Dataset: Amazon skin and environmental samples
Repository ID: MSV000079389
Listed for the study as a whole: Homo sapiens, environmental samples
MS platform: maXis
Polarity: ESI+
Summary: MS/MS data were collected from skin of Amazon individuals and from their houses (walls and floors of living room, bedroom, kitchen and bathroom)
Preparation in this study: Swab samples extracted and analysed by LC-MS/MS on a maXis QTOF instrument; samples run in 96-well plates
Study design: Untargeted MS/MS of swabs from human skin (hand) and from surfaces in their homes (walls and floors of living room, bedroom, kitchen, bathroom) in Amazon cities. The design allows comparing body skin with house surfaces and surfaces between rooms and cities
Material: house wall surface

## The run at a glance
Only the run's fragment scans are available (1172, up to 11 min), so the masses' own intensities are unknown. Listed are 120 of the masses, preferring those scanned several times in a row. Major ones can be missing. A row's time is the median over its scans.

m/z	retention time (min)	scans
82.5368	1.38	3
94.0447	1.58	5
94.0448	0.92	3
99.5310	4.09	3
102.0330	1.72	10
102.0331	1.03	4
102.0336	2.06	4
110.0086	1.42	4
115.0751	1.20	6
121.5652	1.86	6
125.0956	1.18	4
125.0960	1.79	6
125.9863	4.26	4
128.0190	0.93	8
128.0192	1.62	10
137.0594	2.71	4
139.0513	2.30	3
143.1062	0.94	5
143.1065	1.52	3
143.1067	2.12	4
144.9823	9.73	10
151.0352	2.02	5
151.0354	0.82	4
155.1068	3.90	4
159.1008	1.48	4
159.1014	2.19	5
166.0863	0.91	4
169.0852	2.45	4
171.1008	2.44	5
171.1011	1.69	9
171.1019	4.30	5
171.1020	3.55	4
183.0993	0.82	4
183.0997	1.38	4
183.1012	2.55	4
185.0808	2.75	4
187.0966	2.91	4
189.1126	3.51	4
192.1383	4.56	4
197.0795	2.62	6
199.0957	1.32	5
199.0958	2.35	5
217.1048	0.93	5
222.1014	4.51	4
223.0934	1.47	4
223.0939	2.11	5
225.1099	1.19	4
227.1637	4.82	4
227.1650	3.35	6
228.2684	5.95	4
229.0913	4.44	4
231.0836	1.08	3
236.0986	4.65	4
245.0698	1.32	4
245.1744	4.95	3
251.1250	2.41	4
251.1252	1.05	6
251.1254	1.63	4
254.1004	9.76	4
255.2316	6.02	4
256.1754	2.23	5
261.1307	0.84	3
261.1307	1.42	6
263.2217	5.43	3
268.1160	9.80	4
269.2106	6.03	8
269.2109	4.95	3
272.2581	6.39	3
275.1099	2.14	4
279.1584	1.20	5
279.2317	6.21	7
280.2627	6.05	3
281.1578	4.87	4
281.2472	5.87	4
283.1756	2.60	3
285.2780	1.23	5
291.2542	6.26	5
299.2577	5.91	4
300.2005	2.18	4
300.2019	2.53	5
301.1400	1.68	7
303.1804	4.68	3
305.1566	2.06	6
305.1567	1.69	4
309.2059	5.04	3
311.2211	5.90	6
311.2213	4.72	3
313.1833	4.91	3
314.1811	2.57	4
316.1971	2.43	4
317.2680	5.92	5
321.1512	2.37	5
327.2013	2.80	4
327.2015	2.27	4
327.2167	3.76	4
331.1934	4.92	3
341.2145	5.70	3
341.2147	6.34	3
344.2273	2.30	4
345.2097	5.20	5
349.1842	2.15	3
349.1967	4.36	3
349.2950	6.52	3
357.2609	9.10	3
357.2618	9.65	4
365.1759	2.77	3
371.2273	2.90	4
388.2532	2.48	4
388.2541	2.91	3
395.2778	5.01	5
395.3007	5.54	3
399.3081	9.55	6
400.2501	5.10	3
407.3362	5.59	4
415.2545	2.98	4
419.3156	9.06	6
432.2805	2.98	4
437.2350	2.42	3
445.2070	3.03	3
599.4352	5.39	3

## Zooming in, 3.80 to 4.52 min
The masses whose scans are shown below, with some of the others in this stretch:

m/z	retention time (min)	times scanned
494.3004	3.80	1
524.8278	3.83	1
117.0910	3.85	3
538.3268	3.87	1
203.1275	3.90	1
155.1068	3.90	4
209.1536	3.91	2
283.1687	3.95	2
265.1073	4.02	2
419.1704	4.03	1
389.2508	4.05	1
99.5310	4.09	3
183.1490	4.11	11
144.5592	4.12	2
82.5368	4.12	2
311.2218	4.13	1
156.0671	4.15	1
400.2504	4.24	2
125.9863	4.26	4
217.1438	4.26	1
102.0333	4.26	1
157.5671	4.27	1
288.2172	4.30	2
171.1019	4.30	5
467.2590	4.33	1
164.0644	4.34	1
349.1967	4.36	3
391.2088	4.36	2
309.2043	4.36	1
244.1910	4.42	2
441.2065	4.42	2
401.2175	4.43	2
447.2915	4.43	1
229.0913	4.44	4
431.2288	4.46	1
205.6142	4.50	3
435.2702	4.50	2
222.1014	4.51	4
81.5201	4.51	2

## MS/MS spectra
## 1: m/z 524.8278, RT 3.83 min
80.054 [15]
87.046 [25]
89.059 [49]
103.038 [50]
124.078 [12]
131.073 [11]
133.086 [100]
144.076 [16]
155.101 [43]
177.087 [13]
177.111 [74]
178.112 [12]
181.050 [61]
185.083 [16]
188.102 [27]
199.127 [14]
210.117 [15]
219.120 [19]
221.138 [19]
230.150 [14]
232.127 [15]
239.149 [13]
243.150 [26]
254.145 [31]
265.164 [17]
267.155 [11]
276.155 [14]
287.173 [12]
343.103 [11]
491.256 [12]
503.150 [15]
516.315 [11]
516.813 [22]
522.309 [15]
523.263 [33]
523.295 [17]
Small ions: 144.076 C5H10N3O2+, 103.038 C4H7O3+, 89.059 C4H9O2+. Commonly read as 89.059 (polyethylene glycol unit), though other structures fit.

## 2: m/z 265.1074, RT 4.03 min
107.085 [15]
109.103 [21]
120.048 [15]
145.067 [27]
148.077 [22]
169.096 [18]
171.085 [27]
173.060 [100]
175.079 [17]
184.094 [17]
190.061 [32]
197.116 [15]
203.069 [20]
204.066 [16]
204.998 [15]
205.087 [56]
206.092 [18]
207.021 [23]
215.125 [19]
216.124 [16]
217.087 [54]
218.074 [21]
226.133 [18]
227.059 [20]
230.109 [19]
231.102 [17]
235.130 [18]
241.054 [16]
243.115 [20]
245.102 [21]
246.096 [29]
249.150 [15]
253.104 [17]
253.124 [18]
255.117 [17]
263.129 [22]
Composition C14H17O5+; not identified further. Much of the strong signal is not assigned to this ion.

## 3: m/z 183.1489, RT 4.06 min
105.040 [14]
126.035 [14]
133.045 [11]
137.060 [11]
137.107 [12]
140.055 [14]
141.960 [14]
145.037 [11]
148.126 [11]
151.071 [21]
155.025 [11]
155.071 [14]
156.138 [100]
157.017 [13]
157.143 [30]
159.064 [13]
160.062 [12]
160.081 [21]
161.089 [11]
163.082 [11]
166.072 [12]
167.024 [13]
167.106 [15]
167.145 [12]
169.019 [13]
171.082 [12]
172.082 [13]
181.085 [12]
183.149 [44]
Composition C10H19N2O+; not identified further. This scan alone may not settle the call. Much of the strong signal is not assigned to this ion.

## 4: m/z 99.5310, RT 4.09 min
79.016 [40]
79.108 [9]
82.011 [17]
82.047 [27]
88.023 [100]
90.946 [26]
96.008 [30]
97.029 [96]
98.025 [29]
Not annotated.

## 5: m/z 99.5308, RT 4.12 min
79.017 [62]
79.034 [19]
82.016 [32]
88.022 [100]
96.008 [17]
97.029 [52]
No annotation.

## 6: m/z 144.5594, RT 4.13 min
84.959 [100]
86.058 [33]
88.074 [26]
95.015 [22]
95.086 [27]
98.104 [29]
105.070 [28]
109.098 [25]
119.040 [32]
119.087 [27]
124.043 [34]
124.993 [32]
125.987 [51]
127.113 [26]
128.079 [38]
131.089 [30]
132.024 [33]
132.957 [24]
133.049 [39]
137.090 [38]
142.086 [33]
Unknown.

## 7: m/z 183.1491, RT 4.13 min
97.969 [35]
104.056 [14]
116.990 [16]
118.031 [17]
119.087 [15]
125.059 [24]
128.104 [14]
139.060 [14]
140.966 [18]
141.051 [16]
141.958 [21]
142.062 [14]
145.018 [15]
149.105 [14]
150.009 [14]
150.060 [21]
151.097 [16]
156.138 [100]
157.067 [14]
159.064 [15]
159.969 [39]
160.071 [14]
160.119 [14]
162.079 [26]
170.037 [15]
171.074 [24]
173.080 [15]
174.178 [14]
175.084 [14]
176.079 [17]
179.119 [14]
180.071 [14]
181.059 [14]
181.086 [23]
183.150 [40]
Tentative composition C10H19N2O+. Much of the strong signal is not assigned to this ion.

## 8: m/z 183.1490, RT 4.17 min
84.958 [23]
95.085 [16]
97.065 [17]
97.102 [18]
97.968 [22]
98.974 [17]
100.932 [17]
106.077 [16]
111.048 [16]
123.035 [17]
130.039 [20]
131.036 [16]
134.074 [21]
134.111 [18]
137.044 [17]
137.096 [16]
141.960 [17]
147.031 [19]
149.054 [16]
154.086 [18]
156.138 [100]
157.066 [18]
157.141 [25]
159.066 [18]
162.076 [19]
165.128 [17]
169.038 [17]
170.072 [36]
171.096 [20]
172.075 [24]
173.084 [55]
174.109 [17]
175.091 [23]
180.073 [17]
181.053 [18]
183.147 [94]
Losses from the precursor: HCN to 156.138. Small ions: 97.102 C7H13+, 95.085 C7H11+.

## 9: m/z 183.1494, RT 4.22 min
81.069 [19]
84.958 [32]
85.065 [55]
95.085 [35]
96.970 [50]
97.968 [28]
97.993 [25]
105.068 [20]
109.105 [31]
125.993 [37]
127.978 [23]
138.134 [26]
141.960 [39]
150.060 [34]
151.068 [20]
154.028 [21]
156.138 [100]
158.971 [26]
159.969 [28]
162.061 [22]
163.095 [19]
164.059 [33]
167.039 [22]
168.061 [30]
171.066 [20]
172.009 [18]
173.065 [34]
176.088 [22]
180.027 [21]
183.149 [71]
Tentative composition C10H19N2O+. Much of the strong signal is not assigned to this ion.

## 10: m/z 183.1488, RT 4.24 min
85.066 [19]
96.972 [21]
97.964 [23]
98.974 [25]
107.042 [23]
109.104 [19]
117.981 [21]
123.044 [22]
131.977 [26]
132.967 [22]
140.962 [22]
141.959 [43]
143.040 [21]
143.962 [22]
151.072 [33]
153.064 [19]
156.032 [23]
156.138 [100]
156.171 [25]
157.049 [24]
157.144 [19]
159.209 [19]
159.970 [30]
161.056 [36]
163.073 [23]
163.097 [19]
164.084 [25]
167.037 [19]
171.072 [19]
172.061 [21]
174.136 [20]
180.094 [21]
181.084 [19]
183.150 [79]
Tentative composition C10H19N2O+. This scan alone may not settle the call. Much of the strong signal is not assigned to this ion.

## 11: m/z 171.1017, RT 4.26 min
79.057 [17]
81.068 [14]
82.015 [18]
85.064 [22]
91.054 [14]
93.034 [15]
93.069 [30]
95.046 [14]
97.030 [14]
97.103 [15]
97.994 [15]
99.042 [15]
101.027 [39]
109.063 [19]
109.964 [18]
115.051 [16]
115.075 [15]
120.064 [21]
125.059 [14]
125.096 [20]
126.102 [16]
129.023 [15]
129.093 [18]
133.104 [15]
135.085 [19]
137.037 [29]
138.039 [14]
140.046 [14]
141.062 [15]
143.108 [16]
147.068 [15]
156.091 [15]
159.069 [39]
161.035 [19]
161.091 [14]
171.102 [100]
Tentative composition C9H15O3+. Much of the strong signal is not assigned to this ion.

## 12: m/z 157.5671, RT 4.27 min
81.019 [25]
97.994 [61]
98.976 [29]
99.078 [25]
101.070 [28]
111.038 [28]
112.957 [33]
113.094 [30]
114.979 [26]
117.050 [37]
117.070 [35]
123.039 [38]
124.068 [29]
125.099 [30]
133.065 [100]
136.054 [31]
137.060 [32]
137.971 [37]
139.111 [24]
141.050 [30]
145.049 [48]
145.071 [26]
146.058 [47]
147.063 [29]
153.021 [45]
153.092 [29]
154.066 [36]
Unassigned.

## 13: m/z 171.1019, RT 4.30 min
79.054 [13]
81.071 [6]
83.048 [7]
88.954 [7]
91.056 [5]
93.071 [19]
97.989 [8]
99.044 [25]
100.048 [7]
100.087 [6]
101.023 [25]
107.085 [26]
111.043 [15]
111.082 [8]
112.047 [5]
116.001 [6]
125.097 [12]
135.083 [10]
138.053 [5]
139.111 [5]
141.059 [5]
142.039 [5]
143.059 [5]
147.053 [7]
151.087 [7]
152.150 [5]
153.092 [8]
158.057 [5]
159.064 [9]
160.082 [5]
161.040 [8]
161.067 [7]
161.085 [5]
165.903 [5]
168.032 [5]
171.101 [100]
Composition C9H15O3+; not identified further.

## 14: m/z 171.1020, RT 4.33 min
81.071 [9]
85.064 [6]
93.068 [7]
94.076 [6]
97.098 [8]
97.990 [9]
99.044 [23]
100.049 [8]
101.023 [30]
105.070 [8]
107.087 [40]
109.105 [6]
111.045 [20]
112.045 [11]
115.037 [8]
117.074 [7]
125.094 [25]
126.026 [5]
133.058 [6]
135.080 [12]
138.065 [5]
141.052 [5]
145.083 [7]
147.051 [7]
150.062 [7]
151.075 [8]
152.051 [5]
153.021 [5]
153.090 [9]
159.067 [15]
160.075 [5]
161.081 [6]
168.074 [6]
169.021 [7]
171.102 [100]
Composition C9H15O3+; not identified further.

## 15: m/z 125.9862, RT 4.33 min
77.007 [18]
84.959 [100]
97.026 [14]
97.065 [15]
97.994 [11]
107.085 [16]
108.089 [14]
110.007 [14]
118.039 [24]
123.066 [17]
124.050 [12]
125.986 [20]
Unknown.

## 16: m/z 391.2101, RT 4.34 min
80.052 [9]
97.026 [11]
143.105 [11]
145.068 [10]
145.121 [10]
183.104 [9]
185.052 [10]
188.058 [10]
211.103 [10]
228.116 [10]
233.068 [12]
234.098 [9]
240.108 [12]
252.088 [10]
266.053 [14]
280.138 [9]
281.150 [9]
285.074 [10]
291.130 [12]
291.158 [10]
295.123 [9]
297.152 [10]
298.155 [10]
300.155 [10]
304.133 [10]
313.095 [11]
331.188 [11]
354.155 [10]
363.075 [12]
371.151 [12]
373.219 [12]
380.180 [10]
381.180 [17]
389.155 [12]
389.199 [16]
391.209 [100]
Tentative composition C20H32NaO6+.

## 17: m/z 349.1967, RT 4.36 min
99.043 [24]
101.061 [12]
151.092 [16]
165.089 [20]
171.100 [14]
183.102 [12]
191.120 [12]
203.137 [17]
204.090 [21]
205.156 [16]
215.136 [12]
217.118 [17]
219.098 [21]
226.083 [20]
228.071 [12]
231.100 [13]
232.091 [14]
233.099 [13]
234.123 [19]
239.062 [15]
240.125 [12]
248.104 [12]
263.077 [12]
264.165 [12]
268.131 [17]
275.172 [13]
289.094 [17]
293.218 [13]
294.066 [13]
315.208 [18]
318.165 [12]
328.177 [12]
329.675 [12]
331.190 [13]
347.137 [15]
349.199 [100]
Tentative composition C18H30NaO5+. This scan alone may not settle the call.

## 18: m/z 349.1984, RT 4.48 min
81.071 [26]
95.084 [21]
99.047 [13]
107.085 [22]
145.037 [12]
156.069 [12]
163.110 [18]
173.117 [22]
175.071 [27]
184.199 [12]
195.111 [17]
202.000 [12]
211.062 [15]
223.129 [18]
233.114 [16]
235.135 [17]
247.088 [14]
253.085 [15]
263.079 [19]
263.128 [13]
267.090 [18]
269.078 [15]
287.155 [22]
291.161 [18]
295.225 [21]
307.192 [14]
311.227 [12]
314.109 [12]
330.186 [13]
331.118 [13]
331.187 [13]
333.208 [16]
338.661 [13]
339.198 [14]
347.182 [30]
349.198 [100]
Tentative composition C18H30NaO5+. Another ion of the same compound would help confirm this. Much of the strong signal is not assigned to this ion.

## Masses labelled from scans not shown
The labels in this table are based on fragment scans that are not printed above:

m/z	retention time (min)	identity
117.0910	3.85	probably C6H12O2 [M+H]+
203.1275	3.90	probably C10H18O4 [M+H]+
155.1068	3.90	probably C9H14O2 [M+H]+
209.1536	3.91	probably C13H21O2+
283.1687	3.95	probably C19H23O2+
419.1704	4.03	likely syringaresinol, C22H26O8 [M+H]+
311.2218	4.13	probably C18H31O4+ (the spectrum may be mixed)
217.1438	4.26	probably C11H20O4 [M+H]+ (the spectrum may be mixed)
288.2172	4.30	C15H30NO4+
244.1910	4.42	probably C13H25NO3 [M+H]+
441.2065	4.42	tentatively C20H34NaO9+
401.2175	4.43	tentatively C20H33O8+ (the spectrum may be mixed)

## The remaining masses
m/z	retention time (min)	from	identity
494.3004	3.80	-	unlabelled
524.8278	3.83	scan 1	unlabelled
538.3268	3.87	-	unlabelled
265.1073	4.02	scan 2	probably C14H17O5+ (the spectrum may be mixed)
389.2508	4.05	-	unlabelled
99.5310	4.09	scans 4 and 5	unlabelled
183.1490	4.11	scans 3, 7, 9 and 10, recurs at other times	probably C10H19N2O+ (the spectrum may be mixed) (perhaps background, or a peak's tail)
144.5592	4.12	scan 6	unlabelled
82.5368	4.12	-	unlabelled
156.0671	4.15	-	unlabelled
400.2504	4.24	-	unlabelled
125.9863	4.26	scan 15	unlabelled
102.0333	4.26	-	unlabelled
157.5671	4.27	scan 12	unlabelled
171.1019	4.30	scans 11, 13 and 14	tentatively C9H15O3+ (the spectrum may be mixed)
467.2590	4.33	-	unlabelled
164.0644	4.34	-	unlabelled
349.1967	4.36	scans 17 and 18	tentatively C18H30NaO5+
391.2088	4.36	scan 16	tentatively C20H32NaO6+
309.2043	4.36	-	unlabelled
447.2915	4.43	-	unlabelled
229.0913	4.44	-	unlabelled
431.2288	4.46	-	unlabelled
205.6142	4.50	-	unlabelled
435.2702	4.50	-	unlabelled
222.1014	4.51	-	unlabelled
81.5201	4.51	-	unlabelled